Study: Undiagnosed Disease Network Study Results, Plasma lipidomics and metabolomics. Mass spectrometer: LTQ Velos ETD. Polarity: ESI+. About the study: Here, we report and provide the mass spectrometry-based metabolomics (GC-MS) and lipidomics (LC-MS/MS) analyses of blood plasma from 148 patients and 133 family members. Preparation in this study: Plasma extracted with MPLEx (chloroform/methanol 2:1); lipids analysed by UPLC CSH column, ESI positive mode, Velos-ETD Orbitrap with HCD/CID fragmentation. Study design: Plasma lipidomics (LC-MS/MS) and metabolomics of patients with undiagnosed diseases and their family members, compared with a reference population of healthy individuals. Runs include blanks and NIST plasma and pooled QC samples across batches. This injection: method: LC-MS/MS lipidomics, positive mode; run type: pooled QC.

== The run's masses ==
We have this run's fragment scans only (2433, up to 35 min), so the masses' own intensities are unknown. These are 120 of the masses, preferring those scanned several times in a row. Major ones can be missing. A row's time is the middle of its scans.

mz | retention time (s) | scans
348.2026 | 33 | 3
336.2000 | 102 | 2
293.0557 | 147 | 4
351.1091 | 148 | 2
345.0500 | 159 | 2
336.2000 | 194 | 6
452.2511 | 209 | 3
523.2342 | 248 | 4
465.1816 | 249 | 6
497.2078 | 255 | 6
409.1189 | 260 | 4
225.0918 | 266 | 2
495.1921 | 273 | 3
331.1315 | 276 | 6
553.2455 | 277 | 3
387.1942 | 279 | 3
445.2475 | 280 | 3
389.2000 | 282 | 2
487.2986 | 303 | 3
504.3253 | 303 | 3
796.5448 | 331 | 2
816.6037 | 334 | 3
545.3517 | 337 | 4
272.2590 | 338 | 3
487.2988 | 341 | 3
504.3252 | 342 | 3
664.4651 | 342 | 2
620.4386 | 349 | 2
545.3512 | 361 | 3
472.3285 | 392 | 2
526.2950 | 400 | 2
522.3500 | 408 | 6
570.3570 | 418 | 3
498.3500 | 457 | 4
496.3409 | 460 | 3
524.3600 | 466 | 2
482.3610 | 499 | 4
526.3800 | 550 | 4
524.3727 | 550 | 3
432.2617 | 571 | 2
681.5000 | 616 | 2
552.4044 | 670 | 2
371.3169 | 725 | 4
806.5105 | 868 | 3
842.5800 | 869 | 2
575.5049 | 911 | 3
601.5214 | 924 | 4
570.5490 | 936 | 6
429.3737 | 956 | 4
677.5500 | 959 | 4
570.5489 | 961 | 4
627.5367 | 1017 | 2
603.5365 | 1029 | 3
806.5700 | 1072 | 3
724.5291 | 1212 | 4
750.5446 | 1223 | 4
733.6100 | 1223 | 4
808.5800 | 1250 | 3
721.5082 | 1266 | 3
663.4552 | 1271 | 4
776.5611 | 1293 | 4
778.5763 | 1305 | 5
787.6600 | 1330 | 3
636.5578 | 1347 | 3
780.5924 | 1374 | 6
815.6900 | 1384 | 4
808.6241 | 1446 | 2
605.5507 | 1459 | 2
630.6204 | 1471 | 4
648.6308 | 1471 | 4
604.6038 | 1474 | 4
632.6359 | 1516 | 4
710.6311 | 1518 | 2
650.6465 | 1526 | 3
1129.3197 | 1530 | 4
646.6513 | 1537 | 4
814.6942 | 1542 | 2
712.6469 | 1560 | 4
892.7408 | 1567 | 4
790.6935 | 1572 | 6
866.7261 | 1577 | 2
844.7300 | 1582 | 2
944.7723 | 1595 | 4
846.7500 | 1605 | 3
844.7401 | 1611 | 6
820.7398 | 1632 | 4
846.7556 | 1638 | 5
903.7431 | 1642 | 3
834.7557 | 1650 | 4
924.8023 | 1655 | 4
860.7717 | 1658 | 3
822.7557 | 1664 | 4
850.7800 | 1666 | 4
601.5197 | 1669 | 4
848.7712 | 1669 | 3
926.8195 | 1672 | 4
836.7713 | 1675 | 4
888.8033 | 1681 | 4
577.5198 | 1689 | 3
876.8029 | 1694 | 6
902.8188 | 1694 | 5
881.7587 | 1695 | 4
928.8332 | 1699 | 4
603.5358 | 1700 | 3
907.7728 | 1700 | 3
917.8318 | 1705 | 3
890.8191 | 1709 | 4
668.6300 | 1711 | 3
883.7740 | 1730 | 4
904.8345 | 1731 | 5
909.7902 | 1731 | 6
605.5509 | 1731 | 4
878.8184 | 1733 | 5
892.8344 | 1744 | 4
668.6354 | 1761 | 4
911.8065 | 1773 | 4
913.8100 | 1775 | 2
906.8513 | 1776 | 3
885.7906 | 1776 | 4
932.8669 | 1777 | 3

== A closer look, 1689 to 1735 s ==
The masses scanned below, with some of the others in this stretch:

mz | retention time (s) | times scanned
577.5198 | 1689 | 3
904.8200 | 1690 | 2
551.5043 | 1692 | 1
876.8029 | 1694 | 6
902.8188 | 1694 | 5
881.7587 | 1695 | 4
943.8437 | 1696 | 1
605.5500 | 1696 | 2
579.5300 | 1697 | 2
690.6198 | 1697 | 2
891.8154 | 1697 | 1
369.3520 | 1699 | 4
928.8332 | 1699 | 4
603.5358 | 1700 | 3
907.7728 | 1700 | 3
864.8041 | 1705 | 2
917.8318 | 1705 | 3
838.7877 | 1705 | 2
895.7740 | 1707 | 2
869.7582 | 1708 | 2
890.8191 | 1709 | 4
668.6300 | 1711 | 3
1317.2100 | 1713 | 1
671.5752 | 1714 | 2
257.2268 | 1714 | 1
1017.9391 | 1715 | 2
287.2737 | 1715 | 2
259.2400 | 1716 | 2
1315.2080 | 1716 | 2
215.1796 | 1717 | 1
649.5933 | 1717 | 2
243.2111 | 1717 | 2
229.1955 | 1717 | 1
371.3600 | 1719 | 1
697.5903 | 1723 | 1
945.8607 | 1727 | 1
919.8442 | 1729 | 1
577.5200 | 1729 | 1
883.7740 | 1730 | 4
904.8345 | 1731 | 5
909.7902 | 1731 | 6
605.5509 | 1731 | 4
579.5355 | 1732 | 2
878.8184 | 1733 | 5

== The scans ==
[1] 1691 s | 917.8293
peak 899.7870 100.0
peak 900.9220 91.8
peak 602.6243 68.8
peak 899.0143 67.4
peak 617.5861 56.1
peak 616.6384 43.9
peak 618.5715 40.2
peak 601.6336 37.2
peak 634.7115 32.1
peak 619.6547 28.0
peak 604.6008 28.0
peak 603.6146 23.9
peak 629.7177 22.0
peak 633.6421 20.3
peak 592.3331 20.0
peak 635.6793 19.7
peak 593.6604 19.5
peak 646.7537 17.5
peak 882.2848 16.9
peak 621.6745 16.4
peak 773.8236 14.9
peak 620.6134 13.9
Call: Ion formula probably C57H109N2O6+. This scan alone may not settle the call.

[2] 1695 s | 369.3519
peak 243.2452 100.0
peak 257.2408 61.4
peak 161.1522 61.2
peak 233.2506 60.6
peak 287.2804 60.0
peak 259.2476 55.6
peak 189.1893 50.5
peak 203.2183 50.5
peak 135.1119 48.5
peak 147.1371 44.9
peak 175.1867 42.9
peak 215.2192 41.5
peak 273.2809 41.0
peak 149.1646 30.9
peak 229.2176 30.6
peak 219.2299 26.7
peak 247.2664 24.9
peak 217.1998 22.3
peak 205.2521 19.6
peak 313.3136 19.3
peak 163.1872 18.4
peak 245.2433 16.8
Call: Composition C27H45+; not identified further. This scan alone may not settle the call. Some main peaks are unassigned, so the spectrum may be mixed.

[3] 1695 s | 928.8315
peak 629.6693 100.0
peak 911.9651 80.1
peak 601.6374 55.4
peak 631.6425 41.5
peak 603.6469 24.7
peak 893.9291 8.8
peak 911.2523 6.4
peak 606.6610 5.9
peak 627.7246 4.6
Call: Composition C59H110NO6+; not identified further. This scan alone may not settle the call.

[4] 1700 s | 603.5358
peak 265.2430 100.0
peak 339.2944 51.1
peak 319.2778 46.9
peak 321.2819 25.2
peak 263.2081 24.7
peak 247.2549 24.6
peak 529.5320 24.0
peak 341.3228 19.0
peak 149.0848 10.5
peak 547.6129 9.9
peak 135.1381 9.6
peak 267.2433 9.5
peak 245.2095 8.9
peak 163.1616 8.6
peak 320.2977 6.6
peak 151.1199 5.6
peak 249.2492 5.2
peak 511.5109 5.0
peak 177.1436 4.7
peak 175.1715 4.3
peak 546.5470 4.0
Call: Ion formula probably C39H71O4+.

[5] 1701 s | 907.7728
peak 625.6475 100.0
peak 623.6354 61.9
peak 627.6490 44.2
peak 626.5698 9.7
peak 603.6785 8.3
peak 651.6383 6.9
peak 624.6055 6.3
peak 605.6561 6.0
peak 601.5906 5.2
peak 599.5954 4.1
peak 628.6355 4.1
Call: Composition C57H104NaO6+; not identified further. Likely class: Glycerolipids. This scan alone may not settle the call.
Peaks:
- 627.6490 C44H83O+
- 623.6354 C41H83O3+

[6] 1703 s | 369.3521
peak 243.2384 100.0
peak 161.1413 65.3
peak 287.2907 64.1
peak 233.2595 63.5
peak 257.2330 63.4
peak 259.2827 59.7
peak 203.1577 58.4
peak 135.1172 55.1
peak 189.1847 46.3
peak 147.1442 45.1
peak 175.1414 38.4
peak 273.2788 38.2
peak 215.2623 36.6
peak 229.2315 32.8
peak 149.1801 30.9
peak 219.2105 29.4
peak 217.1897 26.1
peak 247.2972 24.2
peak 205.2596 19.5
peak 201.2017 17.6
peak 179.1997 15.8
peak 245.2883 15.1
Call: Composition C27H45+; not identified further. This scan alone may not settle the call. Some main peaks are unassigned, so the spectrum may be mixed.

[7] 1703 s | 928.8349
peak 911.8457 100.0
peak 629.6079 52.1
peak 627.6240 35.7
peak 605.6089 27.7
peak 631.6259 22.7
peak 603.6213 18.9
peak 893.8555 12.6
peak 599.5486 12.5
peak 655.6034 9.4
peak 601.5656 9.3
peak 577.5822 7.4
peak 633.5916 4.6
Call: Ion formula probably C59H110NO6+.

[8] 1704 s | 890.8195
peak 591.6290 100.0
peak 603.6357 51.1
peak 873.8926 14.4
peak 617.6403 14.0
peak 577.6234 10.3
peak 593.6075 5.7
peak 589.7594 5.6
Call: Composition C56H108NO6+; not identified further. This scan alone may not settle the call.

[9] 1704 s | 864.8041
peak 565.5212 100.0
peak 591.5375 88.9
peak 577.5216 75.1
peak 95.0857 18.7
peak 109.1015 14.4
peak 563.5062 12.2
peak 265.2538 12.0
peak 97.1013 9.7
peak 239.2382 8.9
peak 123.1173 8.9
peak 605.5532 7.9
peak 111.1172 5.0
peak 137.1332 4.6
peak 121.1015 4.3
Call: triacylglycerol; TG 51:1; C54H102O6; [M+NH4]+.
Peaks:
- 605.5532 C39H73O4+
- 591.5375 C38H71O4+
- 577.5216 C37H69O4+
- 565.5212 C36H69O4+
- 563.5062 C36H67O4+
- 265.2538 C18H33O+
- 239.2382 C16H31O+
- 137.1332 C10H17+
- 123.1173 C9H15+
- 121.1015 C9H13+
- 111.1172 C8H15+
- 109.1015 C8H13+
- 97.1013 C7H13+
- 95.0857 C7H11+

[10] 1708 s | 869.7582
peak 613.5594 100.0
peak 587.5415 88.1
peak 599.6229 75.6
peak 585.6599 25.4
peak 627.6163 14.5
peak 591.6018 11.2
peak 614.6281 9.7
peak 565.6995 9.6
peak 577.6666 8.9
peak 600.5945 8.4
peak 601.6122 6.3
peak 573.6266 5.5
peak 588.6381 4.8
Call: Elutes with scan 9, and the two masses fit one molecule, C54H102O6, as [M+NH4]+ there and [M+Na]+ here. The ion is then C54H102NaO6+.
Peaks:
- 613.5594 C41H73O3+
- 577.6666 C41H85+

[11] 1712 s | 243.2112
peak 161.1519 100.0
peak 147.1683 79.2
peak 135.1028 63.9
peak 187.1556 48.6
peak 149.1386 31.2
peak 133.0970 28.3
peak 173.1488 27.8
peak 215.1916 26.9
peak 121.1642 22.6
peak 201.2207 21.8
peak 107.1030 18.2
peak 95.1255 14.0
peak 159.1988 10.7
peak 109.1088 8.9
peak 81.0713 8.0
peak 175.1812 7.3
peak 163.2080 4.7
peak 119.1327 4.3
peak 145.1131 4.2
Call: Composition C18H27+; not identified further. This scan alone may not settle the call. Some main peaks are unassigned, so the spectrum may be mixed.

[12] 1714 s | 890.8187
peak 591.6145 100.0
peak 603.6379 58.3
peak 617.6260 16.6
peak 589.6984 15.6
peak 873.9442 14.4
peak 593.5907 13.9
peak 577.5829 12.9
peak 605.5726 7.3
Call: Composition C56H108NO6+; not identified further. This scan alone may not settle the call.

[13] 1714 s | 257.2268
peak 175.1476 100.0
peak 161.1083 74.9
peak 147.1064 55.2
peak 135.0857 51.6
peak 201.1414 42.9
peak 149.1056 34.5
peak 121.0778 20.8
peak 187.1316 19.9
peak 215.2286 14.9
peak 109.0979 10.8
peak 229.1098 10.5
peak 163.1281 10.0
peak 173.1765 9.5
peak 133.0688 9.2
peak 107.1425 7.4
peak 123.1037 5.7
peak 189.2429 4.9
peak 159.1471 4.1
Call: Composition C19H29+; not identified further. This scan alone may not settle the call. Some main peaks are unassigned, so the spectrum may be mixed.

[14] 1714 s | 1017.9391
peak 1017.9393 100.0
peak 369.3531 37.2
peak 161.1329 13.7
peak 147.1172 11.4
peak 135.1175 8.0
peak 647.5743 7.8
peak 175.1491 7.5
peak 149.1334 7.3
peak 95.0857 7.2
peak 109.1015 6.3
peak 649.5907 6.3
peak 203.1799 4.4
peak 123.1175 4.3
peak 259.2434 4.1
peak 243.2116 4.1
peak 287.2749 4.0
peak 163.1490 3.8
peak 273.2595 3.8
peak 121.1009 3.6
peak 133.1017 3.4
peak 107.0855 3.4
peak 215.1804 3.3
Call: Fragments with one fitting formula: 163.1490 C12H19+, 161.1329 C12H17+, 149.1334 C11H17+, 147.1172 C11H15+, 135.1175 C10H15+, 133.1017 C10H13+, 123.1175 C9H15+, 121.1009 C9H13+, 109.1015 C8H13+, 107.0855 C8H11+, 95.0857 C7H11+.

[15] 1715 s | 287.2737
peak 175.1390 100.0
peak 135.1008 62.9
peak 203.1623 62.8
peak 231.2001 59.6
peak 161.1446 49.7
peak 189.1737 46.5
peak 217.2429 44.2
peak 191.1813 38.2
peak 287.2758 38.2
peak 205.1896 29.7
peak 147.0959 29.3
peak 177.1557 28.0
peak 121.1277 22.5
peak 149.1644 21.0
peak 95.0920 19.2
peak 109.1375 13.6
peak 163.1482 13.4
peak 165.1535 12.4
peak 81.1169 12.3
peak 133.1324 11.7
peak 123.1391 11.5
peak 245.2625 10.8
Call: Composition C21H35+; not identified further. This scan alone may not settle the call. Some main peaks are unassigned, so the spectrum may be mixed.

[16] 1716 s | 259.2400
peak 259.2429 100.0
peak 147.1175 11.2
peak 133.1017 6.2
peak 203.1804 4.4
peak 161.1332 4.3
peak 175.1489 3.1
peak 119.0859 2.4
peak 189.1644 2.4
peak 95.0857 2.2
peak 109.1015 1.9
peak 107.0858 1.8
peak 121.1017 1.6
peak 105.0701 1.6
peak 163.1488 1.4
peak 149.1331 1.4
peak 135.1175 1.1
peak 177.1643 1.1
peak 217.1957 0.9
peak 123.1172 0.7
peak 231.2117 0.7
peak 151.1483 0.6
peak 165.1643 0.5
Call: Fragments with one fitting formula: 151.1483 C11H19+, 123.1172 C9H15+, 109.1015 C8H13+, 95.0857 C7H11+.

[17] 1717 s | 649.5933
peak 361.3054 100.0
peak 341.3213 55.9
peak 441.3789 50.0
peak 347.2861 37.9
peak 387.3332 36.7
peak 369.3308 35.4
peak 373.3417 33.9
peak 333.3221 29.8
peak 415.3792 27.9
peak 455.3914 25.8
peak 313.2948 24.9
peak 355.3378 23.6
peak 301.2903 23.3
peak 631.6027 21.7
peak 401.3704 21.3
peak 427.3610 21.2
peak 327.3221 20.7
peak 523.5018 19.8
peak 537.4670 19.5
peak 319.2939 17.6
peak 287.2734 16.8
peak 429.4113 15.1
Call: Ion formula probably C45H77O2+. This scan alone may not settle the call. Some main peaks are unassigned, so the spectrum may be mixed.

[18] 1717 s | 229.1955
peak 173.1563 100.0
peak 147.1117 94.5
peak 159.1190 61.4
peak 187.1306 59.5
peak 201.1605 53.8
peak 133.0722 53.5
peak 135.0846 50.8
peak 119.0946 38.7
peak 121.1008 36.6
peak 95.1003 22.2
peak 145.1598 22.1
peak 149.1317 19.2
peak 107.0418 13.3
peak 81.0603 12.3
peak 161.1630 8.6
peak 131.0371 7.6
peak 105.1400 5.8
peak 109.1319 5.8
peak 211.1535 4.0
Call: Fragments with one fitting formula: 121.1008 C9H13+.

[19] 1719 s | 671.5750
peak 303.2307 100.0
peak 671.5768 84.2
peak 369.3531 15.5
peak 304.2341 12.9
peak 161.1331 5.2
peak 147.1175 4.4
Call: Tentative: CE 18:2 (C45H76O2, [M+Na]+). Compound class: cholesteryl ester.
Peaks:
- 671.5768 C45H76NaO2+ (precursor)
- 369.3531 C27H45+
- 303.2307 C18H32NaO2+
- 161.1331 C12H17+

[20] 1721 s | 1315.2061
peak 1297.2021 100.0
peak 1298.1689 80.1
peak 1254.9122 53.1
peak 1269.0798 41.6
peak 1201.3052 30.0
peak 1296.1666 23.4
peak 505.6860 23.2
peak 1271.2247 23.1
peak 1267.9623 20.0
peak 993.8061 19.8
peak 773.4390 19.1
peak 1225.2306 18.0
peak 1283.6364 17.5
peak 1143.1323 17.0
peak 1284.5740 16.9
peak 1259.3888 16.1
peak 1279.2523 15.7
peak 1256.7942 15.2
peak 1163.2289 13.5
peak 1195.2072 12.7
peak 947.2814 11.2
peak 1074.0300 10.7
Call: Composition C90H156NO4+; not identified further. This ion alone may not settle the call.

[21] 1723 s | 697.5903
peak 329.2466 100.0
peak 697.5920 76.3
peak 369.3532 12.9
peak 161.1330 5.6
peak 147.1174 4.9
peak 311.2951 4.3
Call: Likely formula C47H78O2 ([M+Na]+, ion C47H78NaO2+). Likely class: Steroids and steroid derivatives.
Peaks:
- 697.5920 C47H78NaO2+ (precursor)
- 369.3532 C27H45+
- 329.2466 C20H34NaO2+
- 311.2951 C20H39O2+
- 161.1330 C12H17+
- 147.1174 C11H15+

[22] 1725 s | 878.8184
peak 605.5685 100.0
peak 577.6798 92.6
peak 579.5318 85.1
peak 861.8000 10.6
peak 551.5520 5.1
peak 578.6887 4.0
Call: Ion formula probably C55H108NO6+.

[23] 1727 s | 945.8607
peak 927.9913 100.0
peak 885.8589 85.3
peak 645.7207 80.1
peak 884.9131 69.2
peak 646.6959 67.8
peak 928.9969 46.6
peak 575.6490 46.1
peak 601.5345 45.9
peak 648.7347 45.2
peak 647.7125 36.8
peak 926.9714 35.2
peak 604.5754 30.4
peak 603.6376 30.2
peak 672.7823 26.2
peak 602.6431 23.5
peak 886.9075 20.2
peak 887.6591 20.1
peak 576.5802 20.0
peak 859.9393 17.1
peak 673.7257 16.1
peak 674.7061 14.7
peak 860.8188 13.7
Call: Ion formula probably C59H113N2O6+. This ion alone may not settle the call.

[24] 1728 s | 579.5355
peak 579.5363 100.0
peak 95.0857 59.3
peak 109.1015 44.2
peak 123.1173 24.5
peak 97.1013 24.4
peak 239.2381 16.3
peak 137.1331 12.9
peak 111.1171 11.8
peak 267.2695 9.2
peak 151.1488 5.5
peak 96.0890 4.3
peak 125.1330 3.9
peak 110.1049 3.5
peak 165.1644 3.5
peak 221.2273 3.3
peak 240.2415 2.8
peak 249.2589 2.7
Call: Ion formula probably C37H71O4+.
Peaks:
- 579.5363 C37H71O4+ (precursor)
- 267.2695 C18H35O+
- 249.2589 C18H33+
- 239.2381 C16H31O+
- 221.2273 C16H29+
- 165.1644 C12H21+
- 151.1488 C11H19+
- 137.1331 C10H17+
- 125.1330 C9H17+
- 123.1173 C9H15+
- 111.1171 C8H15+
- 109.1015 C8H13+
- 97.1013 C7H13+
- 95.0857 C7H11+

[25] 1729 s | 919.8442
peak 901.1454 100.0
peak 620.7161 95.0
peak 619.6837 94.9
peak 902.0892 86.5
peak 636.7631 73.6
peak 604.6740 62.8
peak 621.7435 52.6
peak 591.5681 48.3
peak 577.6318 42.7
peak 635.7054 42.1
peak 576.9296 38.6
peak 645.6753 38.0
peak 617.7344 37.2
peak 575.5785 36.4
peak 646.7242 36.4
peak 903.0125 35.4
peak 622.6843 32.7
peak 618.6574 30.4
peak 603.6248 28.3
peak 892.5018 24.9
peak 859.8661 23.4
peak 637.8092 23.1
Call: Ion formula probably C57H111N2O6+. This ion alone may not settle the call.

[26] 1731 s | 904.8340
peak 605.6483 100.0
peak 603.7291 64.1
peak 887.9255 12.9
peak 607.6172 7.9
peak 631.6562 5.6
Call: Ion formula probably C57H110NO6+. Likely class: Glycerolipids. This scan alone may not settle the call.

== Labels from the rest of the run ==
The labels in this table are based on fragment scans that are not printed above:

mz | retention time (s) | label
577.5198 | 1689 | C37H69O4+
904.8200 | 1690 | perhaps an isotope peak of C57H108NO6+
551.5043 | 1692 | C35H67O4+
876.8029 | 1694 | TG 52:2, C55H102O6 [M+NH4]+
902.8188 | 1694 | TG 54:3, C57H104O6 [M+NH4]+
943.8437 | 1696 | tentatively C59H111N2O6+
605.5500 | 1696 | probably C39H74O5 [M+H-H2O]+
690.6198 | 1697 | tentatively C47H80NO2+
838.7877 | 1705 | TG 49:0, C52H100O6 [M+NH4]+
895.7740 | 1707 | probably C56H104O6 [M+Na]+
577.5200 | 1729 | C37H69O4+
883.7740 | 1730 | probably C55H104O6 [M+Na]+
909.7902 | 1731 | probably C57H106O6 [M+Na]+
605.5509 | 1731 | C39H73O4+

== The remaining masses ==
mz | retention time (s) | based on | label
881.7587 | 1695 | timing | probably [M+Na]+ of the molecule that gives 876.8029 (TG 52:2)
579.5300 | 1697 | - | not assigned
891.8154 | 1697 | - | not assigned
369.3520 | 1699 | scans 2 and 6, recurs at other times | probably C27H45+ (the spectrum may be mixed) (perhaps background, or a peak's tail)
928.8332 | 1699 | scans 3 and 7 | probably C59H110NO6+
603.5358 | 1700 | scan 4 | tentatively C39H71O4+
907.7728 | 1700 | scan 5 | probably C57H104NaO6+
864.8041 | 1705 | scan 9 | TG 51:1, C54H102O6 [M+NH4]+
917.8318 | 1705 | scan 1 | tentatively C57H109N2O6+
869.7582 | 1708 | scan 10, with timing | probably [M+Na]+ of the molecule that gives 864.8041 (TG 51:1)
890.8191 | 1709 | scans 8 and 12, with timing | probably [M+NH4]+ of the molecule that gives 895.7740 (C56H104O6)
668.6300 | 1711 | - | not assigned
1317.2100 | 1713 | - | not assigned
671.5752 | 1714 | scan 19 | tentatively CE 18:2 or an isomer, C45H76O2 [M+Na]+
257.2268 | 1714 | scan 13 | probably C19H29+ (the spectrum may be mixed)
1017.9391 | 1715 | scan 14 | not assigned
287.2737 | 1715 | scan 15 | probably C21H35+ (the spectrum may be mixed)
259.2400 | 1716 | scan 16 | not assigned
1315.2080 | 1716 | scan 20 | probably C90H156NO4+
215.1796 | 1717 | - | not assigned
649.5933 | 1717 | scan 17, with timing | probably [M+H]+ of the molecule that gives 671.5752 (tentatively CE 18:2 or an isomer)
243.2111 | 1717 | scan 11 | probably C18H27+ (the spectrum may be mixed)
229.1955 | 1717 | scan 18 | not assigned
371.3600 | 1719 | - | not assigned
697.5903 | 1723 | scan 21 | probably C47H78O2 [M+Na]+
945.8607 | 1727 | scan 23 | tentatively C59H113N2O6+
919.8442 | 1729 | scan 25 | tentatively C57H111N2O6+
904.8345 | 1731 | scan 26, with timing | probably [M+NH4]+ of the molecule that gives 909.7902 (C57H106O6)
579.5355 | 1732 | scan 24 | tentatively C37H71O4+
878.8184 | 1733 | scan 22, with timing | probably [M+NH4]+ of the molecule that gives 883.7740 (C55H104O6)

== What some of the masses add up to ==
- At 1694 s, 2 masses probably come from one molecule, TG 52:2 (C55H102O6): 876.8029 [M+NH4]+ and 881.7587 [M+Na]+.
- At 1705 s, 2 masses probably come from one molecule, TG 51:1 (C54H102O6): 864.8041 [M+NH4]+ and 869.7582 [M+Na]+.
- At 1707 s, 2 masses probably come from one molecule, C56H104O6: 895.7740 [M+Na]+ and 890.8191 [M+NH4]+.
- At 1714 s, 2 masses probably come from one molecule, tentatively CE 18:2 or an isomer (C45H76O2): 671.5752 [M+Na]+ and 649.5933 [M+H]+.
- At 1730 s, 2 masses probably come from one molecule, C55H104O6: 883.7740 [M+Na]+ and 878.8184 [M+NH4]+.
- At 1731 s, 2 masses probably come from one molecule, C57H106O6: 909.7902 [M+Na]+ and 904.8345 [M+NH4]+.